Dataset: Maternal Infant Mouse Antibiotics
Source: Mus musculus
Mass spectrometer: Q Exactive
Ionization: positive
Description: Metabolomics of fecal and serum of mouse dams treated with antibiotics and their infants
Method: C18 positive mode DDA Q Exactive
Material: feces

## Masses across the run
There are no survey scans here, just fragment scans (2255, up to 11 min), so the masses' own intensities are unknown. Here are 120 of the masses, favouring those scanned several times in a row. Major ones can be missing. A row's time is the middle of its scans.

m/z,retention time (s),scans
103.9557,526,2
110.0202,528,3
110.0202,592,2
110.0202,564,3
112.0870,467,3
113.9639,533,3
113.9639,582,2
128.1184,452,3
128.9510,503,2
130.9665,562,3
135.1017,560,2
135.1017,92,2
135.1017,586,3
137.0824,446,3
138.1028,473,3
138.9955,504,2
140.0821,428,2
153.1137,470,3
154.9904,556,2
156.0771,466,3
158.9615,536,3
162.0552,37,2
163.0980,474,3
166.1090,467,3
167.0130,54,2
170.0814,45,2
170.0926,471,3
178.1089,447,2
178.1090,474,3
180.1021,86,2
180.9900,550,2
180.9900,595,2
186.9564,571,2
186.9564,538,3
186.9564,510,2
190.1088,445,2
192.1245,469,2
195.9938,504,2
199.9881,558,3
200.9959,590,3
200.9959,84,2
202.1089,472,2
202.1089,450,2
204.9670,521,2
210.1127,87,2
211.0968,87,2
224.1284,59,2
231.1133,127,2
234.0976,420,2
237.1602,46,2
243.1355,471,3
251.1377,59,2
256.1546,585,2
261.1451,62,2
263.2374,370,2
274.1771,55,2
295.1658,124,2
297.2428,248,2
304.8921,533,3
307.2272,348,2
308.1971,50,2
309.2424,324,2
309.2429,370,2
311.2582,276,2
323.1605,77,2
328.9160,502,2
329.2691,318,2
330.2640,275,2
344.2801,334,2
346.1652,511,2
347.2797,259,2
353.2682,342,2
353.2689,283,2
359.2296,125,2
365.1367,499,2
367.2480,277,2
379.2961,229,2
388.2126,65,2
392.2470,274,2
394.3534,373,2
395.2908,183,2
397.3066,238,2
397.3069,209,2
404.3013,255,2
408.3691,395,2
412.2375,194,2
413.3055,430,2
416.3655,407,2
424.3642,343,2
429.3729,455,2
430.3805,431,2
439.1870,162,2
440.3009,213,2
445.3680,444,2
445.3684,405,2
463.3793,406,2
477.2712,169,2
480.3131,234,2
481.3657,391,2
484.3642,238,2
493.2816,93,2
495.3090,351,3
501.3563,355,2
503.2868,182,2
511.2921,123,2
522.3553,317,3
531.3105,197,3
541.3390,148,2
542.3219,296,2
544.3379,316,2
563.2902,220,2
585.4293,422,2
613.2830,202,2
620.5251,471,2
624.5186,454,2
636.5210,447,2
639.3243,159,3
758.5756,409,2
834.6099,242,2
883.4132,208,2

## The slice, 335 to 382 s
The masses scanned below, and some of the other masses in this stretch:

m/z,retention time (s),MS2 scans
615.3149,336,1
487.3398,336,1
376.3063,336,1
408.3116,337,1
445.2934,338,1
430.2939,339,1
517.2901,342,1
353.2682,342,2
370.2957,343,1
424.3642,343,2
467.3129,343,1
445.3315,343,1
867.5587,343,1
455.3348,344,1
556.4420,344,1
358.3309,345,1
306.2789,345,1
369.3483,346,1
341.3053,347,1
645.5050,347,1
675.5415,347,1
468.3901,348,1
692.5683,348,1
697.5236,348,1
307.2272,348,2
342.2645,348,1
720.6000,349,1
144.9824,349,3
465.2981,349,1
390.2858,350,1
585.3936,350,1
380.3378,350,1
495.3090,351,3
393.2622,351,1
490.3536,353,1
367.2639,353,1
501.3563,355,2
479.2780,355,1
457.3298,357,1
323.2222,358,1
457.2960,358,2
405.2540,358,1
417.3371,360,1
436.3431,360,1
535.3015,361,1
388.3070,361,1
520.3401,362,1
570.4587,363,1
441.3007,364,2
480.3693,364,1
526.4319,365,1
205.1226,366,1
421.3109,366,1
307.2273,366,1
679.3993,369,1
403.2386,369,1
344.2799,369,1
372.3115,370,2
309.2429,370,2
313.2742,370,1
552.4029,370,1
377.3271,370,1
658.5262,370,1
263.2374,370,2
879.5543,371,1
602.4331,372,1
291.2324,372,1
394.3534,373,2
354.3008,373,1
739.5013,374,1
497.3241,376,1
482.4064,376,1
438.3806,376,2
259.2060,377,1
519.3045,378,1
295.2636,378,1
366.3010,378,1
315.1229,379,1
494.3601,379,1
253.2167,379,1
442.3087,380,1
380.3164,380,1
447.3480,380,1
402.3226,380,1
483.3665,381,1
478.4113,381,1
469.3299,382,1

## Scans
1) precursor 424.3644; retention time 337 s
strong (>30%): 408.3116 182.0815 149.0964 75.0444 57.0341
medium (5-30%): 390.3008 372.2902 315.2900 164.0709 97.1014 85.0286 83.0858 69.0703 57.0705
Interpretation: Ion C22H50NO6+, likely [M+NH4]+ of C22H46O6; structure open. (p = 0.72).
Ranked candidates for C22H46O6 [M+NH4]+: 3-[16-(2,3-dihydroxypropoxy)hexadecoxy]propane-1,2-diol, OCC(O)COCCCCCCCCCCCCCCCCOCC(O)CO (0.26) | none of these (0.74)
Annotated peaks: 57.0341 C3H5O+ | 57.0705 C4H9+ | 69.0703 C5H9+ | 75.0444 C3H7O2+ | 83.0858 C6H11+ | 85.0286 C4H5O2+ | 97.1014 C7H13+ | 149.0964 C10H13O+ | 315.2900 C19H39O3+

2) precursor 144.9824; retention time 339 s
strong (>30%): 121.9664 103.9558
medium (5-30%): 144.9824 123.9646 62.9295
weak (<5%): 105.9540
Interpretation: Likely inorganic or metal-containing ion. (p = 0.80)

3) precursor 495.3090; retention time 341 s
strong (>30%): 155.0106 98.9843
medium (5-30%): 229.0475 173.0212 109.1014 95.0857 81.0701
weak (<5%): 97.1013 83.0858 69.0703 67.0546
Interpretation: Ion C24H48O8P+, likely [M+H]+ of C24H47O8P; structure open. (p = 0.99).
Annotated peaks: 67.0546 C5H7+ | 69.0703 C5H9+ | 81.0701 C6H9+ | 83.0858 C6H11+ | 95.0857 C7H11+ | 97.1013 C7H13+ | 98.9843 H4O4P+ | 109.1014 C8H13+ | 155.0106 C3H8O5P+ | 173.0212 C3H10O6P+ | 229.0475 C6H14O7P+

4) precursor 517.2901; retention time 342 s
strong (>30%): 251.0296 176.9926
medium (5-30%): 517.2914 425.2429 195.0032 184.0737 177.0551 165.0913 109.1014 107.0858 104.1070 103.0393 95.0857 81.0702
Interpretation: A weak lead: LPG O-18:2, C24H47O8P, [M+Na]+. (p = 0.65).
Annotated peaks: 81.0702 C6H9+ | 95.0857 C7H11+ | 103.0393 C4H7O3+ | 107.0858 C8H11+ | 109.1014 C8H13+ | 165.0913 C10H13O2+ | 176.9926 C3H7NaO5P+ | 177.0551 C10H9O3+ | 195.0032 C3H9NaO6P+ | 251.0296 C6H13NaO7P+ | 425.2429 C21H39NaO5P+ (loss of C3H8O3) | 517.2914 C24H47NaO8P+ precursor

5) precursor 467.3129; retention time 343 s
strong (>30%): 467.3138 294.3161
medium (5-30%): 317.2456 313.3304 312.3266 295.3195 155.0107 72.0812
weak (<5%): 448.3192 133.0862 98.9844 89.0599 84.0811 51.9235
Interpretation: By mass alone: 133.0862 C6H13O3+, 89.0599 C4H9O2+, 84.0811 C5H10N+, 72.0812 C4H10N+. No confident formula. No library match.

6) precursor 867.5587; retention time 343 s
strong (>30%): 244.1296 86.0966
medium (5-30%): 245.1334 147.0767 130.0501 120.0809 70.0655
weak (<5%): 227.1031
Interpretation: By mass alone: 147.0767 C5H11N2O3+, 130.0501 C5H8NO3+, 120.0809 C8H10N+, 86.0966 C5H12N+, 70.0655 C4H8N+. No confident formula. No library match.

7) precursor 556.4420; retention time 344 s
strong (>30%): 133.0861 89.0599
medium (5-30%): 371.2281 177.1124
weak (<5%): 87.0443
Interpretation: [M+NH4]+ of C28H58O9; probably Octaethylene glycol monododecyl ether, CCCCCCCCCCCCOCCOCCOCCOCCOCCOCCOCCOCCO or a near isomer. (p = 0.74). Class: Organooxygen compounds.
Annotated peaks: 87.0443 C4H7O2+ | 89.0599 C4H9O2+ | 133.0861 C6H13O3+ | 177.1124 C8H17O4+ | 371.2281 C16H35O9+

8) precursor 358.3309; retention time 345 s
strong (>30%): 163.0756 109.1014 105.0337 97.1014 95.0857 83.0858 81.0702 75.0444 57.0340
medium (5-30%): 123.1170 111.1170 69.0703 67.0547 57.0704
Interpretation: Ion C21H44NO3+, likely [M+NH4]+ of C21H40O3; structure open. (p = 0.89).
Annotated peaks: 57.0340 C3H5O+ | 57.0704 C4H9+ | 67.0547 C5H7+ | 69.0703 C5H9+ | 75.0444 C3H7O2+ | 81.0702 C6H9+ | 83.0858 C6H11+ | 95.0857 C7H11+ | 97.1014 C7H13+ | 109.1014 C8H13+ | 111.1170 C8H15+ | 123.1170 C9H15+

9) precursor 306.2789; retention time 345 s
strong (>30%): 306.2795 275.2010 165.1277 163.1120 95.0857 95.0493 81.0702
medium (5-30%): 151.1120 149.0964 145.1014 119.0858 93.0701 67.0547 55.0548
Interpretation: Best ion formula, uncertain: C20H36NO+. A better scan would help confirm this. (p = 0.75).
Annotated peaks: 55.0548 C4H7+ | 67.0547 C5H7+ | 81.0702 C6H9+ | 93.0701 C7H9+ | 95.0493 C6H7O+ | 95.0857 C7H11+ | 119.0858 C9H11+ | 145.1014 C11H13+ | 149.0964 C10H13O+ | 151.1120 C10H15O+ | 163.1120 C11H15O+ | 165.1277 C11H17O+ | 306.2795 C20H36NO+ precursor

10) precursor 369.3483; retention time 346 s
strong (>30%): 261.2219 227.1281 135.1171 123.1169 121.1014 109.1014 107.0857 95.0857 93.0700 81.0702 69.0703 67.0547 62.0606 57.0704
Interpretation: Tentative formulas, best first: C22H45N2O2+ 0.64. If right, neutral C22H44N2O2, [M+H]+. Assuming C22H45N2O2+: fragments: 135.1171 C10H15+, 123.1169 C9H15+, 109.1014 C8H13+, 107.0857 C8H11+, 95.0857 C7H11+, 93.0700 C7H9+, 81.0702 C6H9+, 69.0703 C5H9+, 67.0547 C5H7+, 62.0606 C2H8NO+, 57.0704 C4H9+. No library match.

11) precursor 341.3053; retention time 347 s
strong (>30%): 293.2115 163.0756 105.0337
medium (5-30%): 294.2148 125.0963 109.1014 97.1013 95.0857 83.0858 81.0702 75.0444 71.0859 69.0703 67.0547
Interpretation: Elutes with scan 8, and together they fit one molecule, C21H40O3, as [M+NH4]+ there and [M+H]+ here. That would make the ion C21H41O3+.

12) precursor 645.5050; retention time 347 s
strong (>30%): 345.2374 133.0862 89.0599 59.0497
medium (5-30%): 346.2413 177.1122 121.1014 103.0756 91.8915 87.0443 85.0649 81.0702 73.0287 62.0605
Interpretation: By mass alone: 133.0862 C6H13O3+, 103.0756 C5H11O2+, 89.0599 C4H9O2+, 87.0443 C4H7O2+, 85.0649 C5H9O+, 81.0702 C6H9+, 73.0287 C3H5O2+, 62.0605 C2H8NO+, 59.0497 C3H7O+. No confident formula. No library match.

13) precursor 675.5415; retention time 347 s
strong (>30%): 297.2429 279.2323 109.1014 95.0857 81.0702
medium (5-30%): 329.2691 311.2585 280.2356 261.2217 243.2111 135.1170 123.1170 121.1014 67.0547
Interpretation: Tentative formulas, best first: C38H75O9+ 0.83. If right, neutral C38H74O9, [M+H]+. Assuming C38H75O9+: fragment formulas: 329.2691 C19H37O4+, 311.2585 C19H35O3+, 297.2429 C18H33O3+, 279.2323 C18H31O2+, 261.2217 C18H29O+, 243.2111 C18H27+, 135.1170 C10H15+, 123.1170 C9H15+, 109.1014 C8H13+, 95.0857 C7H11+, 81.0702 C6H9+, 67.0547 C5H7+. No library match.

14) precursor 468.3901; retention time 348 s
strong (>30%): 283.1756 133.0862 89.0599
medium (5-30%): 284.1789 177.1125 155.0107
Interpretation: Ion C24H54NO7+, likely [M+NH4]+ of C24H50O7; structure open. (p = 0.89).
Ranked candidates for C24H50O7 [M+NH4]+: Hexaethylene glycol monododecyl ether, CCCCCCCCCCCCOCCOCCOCCOCCOCCOCCO (0.15) | CCCCCCCCCCC(C)OCCOCCOCCOCCOCCOCCO (in silico) (0.05) | CCCCCCCC(CCCC)OCCOCCOCCOCCOCCOCCO (0.04) | none of these (0.76)
Annotated peaks: 283.1756 C12H27O7+

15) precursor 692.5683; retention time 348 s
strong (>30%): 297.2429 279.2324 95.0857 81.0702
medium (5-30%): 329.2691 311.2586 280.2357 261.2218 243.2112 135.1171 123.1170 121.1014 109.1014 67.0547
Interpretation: Best ion formula, uncertain: C38H78NO9+. (p = 0.50).
Annotated peaks: 67.0547 C5H7+ | 81.0702 C6H9+ | 95.0857 C7H11+ | 109.1014 C8H13+ | 123.1170 C9H15+ | 135.1171 C10H15+ | 243.2112 C18H27+ | 261.2218 C18H29O+ | 279.2324 C18H31O2+ | 297.2429 C18H33O3+ | 311.2586 C19H35O3+ | 329.2691 C19H37O4+

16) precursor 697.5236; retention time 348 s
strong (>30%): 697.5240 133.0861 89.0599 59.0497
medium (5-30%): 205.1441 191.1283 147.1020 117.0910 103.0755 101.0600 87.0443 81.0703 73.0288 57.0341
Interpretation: By mass alone: 147.1020 C7H15O3+, 133.0861 C6H13O3+, 117.0910 C6H13O2+, 103.0755 C5H11O2+, 101.0600 C5H9O2+, 89.0599 C4H9O2+, 87.0443 C4H7O2+, 81.0703 C6H9+, 73.0288 C3H5O2+, 59.0497 C3H7O+, 57.0341 C3H5O+. Tentative formulas, best first: C38H74NaO9+ 0.30. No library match.

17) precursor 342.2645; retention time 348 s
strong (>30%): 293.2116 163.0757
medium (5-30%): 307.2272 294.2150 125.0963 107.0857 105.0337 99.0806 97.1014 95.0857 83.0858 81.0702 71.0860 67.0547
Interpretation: A weak lead: FA 19:3;O2, C19H32O4, [M+NH4]+. (p = 0.52).
Annotated peaks: 67.0547 C5H7+ | 71.0860 C5H11+ | 81.0702 C6H9+ | 83.0858 C6H11+ | 95.0857 C7H11+ | 97.1014 C7H13+ | 99.0806 C6H11O+ | 105.0337 C7H5O+ | 107.0857 C8H11+ | 125.0963 C8H13O+ | 163.0757 C10H11O2+ | 293.2116 C18H29O3+ | 307.2272 C19H31O3+ (loss of H2O + NH3)

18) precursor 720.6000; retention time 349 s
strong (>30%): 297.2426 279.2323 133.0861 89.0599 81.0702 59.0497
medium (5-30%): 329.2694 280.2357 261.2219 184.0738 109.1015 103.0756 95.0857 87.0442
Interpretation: Tentative formulas, best first: C40H82NO9+ 0.86. Assuming C40H82NO9+: assigned product ions: 329.2694 C19H37O4+, 297.2426 C18H33O3+, 279.2323 C18H31O2+, 261.2219 C18H29O+, 109.1015 C8H13+, 103.0756 C5H11O2+, 95.0857 C7H11+, 87.0442 C4H7O2+, 81.0702 C6H9+, 59.0497 C3H7O+. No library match.

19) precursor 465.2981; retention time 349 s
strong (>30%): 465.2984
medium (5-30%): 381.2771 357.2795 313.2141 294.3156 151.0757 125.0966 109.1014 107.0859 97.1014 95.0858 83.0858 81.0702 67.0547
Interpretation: Ion C28H42NaO4+, likely [M+Na]+ of C28H42O4; structure open. A better scan would help confirm this. (p = 0.84).
Annotated peaks: 67.0547 C5H7+ | 81.0702 C6H9+ | 83.0858 C6H11+ | 95.0858 C7H11+ | 97.1014 C7H13+ | 107.0859 C8H11+ | 109.1014 C8H13+ | 125.0966 C8H13O+ | 151.0757 C9H11O2+ | 313.2141 C19H30NaO2+ | 357.2795 C24H37O2+ | 381.2771 C24H38NaO2+ (loss of C4H4O2) | 465.2984 C28H42NaO4+ precursor

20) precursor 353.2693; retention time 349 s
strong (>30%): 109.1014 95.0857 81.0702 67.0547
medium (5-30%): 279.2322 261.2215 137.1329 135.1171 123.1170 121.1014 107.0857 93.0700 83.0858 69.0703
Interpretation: A weak lead: MG 18:3, C21H36O4, [M+H]+. (p = 0.56).
Annotated peaks: 67.0547 C5H7+ | 69.0703 C5H9+ | 81.0702 C6H9+ | 83.0858 C6H11+ | 93.0700 C7H9+ | 95.0857 C7H11+ | 107.0857 C8H11+ | 109.1014 C8H13+ | 123.1170 C9H15+ | 135.1171 C10H15+ | 137.1329 C10H17+ | 261.2215 C18H29O+ (loss of C3H8O3) | 279.2322 C18H31O2+ (loss of C3H6O2)

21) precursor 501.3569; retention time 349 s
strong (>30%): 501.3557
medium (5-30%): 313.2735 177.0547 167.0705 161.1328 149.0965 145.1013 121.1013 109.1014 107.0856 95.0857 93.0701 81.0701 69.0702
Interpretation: Best ion formula, uncertain: C31H49O5+. A better scan would help confirm this. (p = 0.87).
Annotated peaks: 69.0702 C5H9+ | 81.0701 C6H9+ | 93.0701 C7H9+ | 95.0857 C7H11+ | 107.0856 C8H11+ | 109.1014 C8H13+ | 145.1013 C11H13+ | 149.0965 C10H13O+ | 161.1328 C12H17+ | 167.0705 C9H11O3+ | 177.0547 C10H9O3+ | 313.2735 C19H37O3+ | 501.3557 C31H49O5+ precursor

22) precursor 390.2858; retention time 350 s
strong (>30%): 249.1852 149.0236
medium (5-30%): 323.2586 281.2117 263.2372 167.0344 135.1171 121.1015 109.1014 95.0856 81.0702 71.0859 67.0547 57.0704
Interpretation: Best ion formula, uncertain: C20H40NO6+. This ion alone may not settle the call. (p = 0.70).
Annotated peaks: 57.0704 C4H9+ | 67.0547 C5H7+ | 71.0859 C5H11+ | 81.0702 C6H9+ | 95.0856 C7H11+ | 109.1014 C8H13+ | 135.1171 C10H15+ | 149.0236 C8H5O3+ | 167.0344 C8H7O4+ | 263.2372 C18H31O+ | 281.2117 C17H29O3+

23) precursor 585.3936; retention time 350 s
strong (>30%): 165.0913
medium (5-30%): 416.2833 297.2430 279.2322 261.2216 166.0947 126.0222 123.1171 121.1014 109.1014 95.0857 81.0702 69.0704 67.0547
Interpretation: Ion C31H57N2O6S+, likely [M+NH4]+ of C31H53NO6S; structure open. A better scan would help confirm this. (p = 0.81).
Ranked candidates for C31H53NO6S [M+NH4]+: Cc1c(C)c2c(c(C)c1O)CCC(C)(CCCC(C)CCCC(C)CCCC(C)C(=O)NCCS(=O)(=O)O)O2 (in silico) (0.14) | none of these (0.86)
Annotated peaks: 67.0547 C5H7+ | 69.0704 C5H9+ | 81.0702 C6H9+ | 95.0857 C7H11+ | 109.1014 C8H13+ | 123.1171 C9H15+ | 126.0222 C2H8NO3S+ | 165.0913 C10H13O2+ | 261.2216 C18H29O+ | 279.2322 C18H31O2+ | 297.2430 C18H33O3+ | 416.2833 C22H42NO4S+

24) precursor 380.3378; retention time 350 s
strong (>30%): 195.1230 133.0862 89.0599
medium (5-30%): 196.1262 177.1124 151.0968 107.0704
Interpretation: Tentatively 3,6,9,12-Tetraoxatetracosan-1-ol, CCCCCCCCCCCCOCCOCCOCCOCCO or a related isomer (C20H42O5, [M+NH4]+). (p = 0.69).
Annotated peaks: 107.0704 C4H11O3+ | 151.0968 C6H15O4+ | 195.1230 C8H19O5+

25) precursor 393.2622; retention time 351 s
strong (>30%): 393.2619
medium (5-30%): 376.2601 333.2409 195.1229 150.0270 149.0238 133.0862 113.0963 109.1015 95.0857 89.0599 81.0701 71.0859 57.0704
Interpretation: Losses from the precursor: C2H4O2 to 333.2409. By mass alone: 133.0862 C6H13O3+, 113.0963 C7H13O+, 109.1015 C8H13+, 95.0857 C7H11+, 89.0599 C4H9O2+, 81.0701 C6H9+, 71.0859 C5H11+, 57.0704 C4H9+. No confident formula. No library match.

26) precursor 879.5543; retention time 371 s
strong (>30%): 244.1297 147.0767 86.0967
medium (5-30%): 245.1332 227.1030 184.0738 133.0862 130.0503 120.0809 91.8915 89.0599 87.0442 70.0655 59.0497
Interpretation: By mass alone: 147.0767 C5H11N2O3+, 133.0862 C6H13O3+, 130.0503 C5H8NO3+, 120.0809 C8H10N+, 89.0599 C4H9O2+, 87.0442 C4H7O2+, 86.0967 C5H12N+, 70.0655 C4H8N+, 59.0497 C3H7O+. No confident formula. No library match.

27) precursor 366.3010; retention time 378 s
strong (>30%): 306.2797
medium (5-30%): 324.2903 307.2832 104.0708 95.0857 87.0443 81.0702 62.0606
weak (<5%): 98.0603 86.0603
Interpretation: Ion C22H40NO3+, likely [M+H]+ of C22H39NO3; structure open. (p = 0.83).
Ranked candidates for C22H39NO3 [M+H]+: CCCCCC=CCC=CCCCCCCCC(=O)NCCOC(C)=O (in silico) (0.22) | none of these (0.78)
Annotated peaks: 62.0606 C2H8NO+ | 81.0702 C6H9+ | 86.0603 C4H8NO+ | 87.0443 C4H7O2+ | 95.0857 C7H11+ | 98.0603 C5H8NO+ | 104.0708 C4H10NO2+ | 306.2797 C20H36NO+ (loss of C2H4O2) | 324.2903 C20H38NO2+ (loss of C2H2O)

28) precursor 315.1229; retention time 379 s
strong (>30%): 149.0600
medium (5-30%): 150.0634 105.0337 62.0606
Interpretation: Likely Diethylene glycol dibenzoate, O=C(OCCOCCOC(=O)c1ccccc1)c1ccccc1 (C18H18O5, [M+H]+). (p = 0.84).
Ranked candidates for C18H18O5 [M+H]+: Diethylene glycol dibenzoate, O=C(OCCOCCOC(=O)c1ccccc1)c1ccccc1 (0.84) | none of these (0.16)
Annotated peaks: 105.0337 C7H5O+ benzoyl | 149.0600 C9H9O2+ (piece *CCOC(=O)c1ccccc1)

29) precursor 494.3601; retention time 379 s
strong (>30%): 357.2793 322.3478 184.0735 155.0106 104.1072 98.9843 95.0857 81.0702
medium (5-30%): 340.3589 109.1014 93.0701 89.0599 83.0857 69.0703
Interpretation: Probably LPE O-20:1, C25H52NO6P, as [M+H]+. A better scan would help confirm this. (p = 0.75).
Annotated peaks: 69.0703 C5H9+ | 81.0702 C6H9+ | 83.0857 C6H11+ | 93.0701 C7H9+ | 95.0857 C7H11+ | 98.9843 H4O4P+ | 104.1072 C5H14NO+ | 109.1014 C8H13+ | 155.0106 C3H8O5P+ | 184.0735 C5H15NO4P+ | 322.3478 C22H44N+ | 340.3589 C22H46NO+ | 357.2793 C24H37O2+

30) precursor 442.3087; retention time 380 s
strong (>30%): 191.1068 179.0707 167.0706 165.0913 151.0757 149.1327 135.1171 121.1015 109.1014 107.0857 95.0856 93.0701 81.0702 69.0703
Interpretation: By mass alone: 167.0706 C9H11O3+, 165.0913 C10H13O2+, 151.0757 C9H11O2+, 149.1327 C11H17+, 135.1171 C10H15+, 109.1014 C8H13+, 107.0857 C8H11+, 95.0856 C7H11+, 93.0701 C7H9+, 81.0702 C6H9+, 69.0703 C5H9+. Tentative formulas, best first: C24H45NO4P+ 0.39. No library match.

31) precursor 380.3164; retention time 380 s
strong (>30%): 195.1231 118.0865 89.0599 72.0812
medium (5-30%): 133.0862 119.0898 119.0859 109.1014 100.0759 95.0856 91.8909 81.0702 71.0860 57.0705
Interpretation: Ion C23H42NO3+, likely [M+H]+ of C23H41NO3; structure open. (p = 0.93).
Annotated peaks: 57.0705 C4H9+ | 71.0860 C5H11+ | 72.0812 C4H10N+ | 81.0702 C6H9+ | 95.0856 C7H11+ | 100.0759 C5H10NO+ | 109.1014 C8H13+ | 118.0865 C5H12NO2+ | 119.0859 C9H11+

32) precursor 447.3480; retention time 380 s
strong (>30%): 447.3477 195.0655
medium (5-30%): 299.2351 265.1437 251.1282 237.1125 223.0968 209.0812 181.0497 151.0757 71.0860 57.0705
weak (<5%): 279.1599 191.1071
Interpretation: Ion formula C28H47O4+; adduct and structure open. A better scan would help confirm this. (p = 0.91).
Annotated peaks: 57.0705 C4H9+ | 71.0860 C5H11+ | 151.0757 C9H11O2+ | 181.0497 C9H9O4+ | 191.1071 C12H15O2+ | 195.0655 C10H11O4+ | 209.0812 C11H13O4+ | 223.0968 C12H15O4+ | 237.1125 C13H17O4+ | 251.1282 C14H19O4+ | 265.1437 C15H21O4+ | 279.1599 C16H23O4+ | 447.3477 C28H47O4+ precursor

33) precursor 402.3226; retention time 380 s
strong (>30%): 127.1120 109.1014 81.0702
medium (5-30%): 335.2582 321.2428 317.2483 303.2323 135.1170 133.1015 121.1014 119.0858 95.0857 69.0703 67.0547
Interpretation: Ion C22H44NO5+, likely [M+NH4]+ of C22H40O5; structure open. A better scan would help confirm this. (p = 0.70).
Annotated peaks: 67.0547 C5H7+ | 69.0703 C5H9+ | 81.0702 C6H9+ | 95.0857 C7H11+ | 109.1014 C8H13+ | 119.0858 C9H11+ | 127.1120 C8H15O+ | 133.1015 C10H13+ | 135.1170 C10H15+ | 303.2323 C20H31O2+ | 317.2483 C21H33O2+ | 321.2428 C20H33O3+ | 335.2582 C21H35O3+

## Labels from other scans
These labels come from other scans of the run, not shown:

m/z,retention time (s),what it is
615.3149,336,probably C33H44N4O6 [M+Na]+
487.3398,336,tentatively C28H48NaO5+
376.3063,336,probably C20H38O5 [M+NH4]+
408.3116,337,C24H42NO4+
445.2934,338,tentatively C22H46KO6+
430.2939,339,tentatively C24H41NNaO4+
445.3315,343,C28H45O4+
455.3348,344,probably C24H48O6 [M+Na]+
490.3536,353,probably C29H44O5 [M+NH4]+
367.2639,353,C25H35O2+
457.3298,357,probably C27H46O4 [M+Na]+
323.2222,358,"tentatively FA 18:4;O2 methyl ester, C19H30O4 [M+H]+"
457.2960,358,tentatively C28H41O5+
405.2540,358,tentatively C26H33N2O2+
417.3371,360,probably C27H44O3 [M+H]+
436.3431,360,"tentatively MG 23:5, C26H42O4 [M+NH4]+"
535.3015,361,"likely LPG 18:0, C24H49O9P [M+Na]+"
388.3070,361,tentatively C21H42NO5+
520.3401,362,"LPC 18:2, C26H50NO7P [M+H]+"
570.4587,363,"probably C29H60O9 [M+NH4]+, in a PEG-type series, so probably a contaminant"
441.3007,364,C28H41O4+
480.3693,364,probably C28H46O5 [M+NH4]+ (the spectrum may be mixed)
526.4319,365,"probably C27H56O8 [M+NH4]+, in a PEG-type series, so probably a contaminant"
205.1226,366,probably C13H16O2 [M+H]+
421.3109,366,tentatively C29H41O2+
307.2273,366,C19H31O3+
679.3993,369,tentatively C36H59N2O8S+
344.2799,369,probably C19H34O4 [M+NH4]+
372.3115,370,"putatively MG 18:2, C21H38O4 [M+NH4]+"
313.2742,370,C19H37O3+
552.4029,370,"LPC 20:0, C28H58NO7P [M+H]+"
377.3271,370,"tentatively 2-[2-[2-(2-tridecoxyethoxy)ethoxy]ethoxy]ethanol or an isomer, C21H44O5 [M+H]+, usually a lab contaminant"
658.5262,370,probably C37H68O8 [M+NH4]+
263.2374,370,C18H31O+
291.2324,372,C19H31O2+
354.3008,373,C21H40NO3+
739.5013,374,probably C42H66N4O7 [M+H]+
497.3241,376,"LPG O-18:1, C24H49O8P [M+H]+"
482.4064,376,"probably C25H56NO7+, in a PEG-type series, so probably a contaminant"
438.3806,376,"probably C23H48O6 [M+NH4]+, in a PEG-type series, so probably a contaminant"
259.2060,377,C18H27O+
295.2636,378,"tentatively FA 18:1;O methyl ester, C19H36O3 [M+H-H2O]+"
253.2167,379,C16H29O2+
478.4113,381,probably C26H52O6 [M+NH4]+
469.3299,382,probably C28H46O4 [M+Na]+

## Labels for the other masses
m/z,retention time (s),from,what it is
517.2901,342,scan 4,"tentatively LPG O-18:2, C24H47O8P [M+Na]+"
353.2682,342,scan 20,"tentatively MG 18:3, C21H36O4 [M+H]+"
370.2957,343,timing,probably [M+NH4]+ of the molecule that gives 353.2682 (tentatively MG 18:3)
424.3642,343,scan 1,"probably C22H46O6 [M+NH4]+, in a PEG-type series, so probably a contaminant"
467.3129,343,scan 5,unknown
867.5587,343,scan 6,unknown
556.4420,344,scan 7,"likely Octaethylene glycol monododecyl ether or an isomer, C28H58O9 [M+NH4]+, usually a lab contaminant"
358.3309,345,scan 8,probably C21H40O3 [M+NH4]+
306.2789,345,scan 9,tentatively C20H36NO+
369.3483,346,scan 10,unknown
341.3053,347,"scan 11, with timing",probably [M+H]+ of the molecule that gives 358.3309 (C21H40O3)
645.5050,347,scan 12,unknown
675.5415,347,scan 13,unknown
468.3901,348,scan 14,"probably C24H50O7 [M+NH4]+, in a PEG-type series, so probably a contaminant"
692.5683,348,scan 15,tentatively C38H78NO9+
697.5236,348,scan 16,unknown
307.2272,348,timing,probably [M+H-H2O]+ of the molecule that gives 342.2645 (tentatively FA 19:3;O2)
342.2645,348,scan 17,"tentatively FA 19:3;O2, C19H32O4 [M+NH4]+"
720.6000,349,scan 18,unknown
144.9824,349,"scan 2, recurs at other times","probably an inorganic or metal-containing ion (perhaps background, or a peak's tail)"
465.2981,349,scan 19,probably C28H42O4 [M+Na]+
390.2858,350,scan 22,tentatively C20H40NO6+
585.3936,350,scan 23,probably C31H53NO6S [M+NH4]+
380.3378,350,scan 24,"tentatively 3,6,9,12-Tetraoxatetracosan-1-ol or an isomer, C20H42O5 [M+NH4]+, usually a lab contaminant"
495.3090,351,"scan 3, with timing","probably C24H47O8P [M+H]+, though it may just be [M+Na]+ of the molecule that gives 490.3536 (C29H44O5)"
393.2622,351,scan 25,unknown
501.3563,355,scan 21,tentatively C31H49O5+
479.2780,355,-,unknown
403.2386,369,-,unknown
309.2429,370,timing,probably [M+H-H2O]+ of the molecule that gives 344.2799 (C19H34O4)
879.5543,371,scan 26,unknown
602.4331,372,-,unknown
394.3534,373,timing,"probably [M+NH4]+ of the molecule that gives 377.3271 (C21H44O5), usually a lab contaminant"
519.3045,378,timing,probably [M+Na]+ of the molecule that gives 497.3241 (LPG O-18:1)
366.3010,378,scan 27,probably C22H39NO3 [M+H]+
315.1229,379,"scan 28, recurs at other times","likely Diethylene glycol dibenzoate, C18H18O5 [M+H]+, usually a lab contaminant (perhaps background, or a peak's tail)"
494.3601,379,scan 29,"likely LPE O-20:1, C25H52NO6P [M+H]+"
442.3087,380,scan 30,unknown
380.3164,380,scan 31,probably C23H41NO3 [M+H]+
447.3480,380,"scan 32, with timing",probably [M+H]+ of the molecule that gives 469.3299 (C28H46O4)
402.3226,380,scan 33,probably C22H40O5 [M+NH4]+
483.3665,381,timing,probably [M+Na]+ of the molecule that gives 478.4113 (C26H52O6)

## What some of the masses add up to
- At 342 s, 2 masses probably come from one molecule, tentatively MG 18:3 (C21H36O4): 353.2682 [M+H]+ and 370.2957 [M+NH4]+.
- At 345 s, 2 masses probably come from one molecule, C21H40O3: 358.3309 [M+NH4]+ and 341.3053 [M+H]+.
- At 348 s, 2 masses probably come from one molecule, tentatively FA 19:3;O2 (C19H32O4): 342.2645 [M+NH4]+ and 307.2272 [M+H-H2O]+.
- At 369 s, 2 masses probably come from one molecule, C19H34O4: 344.2799 [M+NH4]+ and 309.2429 [M+H-H2O]+.
- At 370 s, 2 masses probably come from one molecule, tentatively 2-[2-[2-(2-tridecoxyethoxy)ethoxy]ethoxy]ethanol or an isomer (C21H44O5), usually a lab contaminant: 377.3271 [M+H]+ and 394.3534 [M+NH4]+.
- At 376 s, 2 masses probably come from one molecule, LPG O-18:1 (C24H49O8P): 497.3241 [M+H]+ and 519.3045 [M+Na]+.
- At 381 s, 2 masses probably come from one molecule, C26H52O6: 478.4113 [M+NH4]+ and 483.3665 [M+Na]+.
- At 382 s, 2 masses probably come from one molecule, C28H46O4: 469.3299 [M+Na]+ and 447.3480 [M+H]+.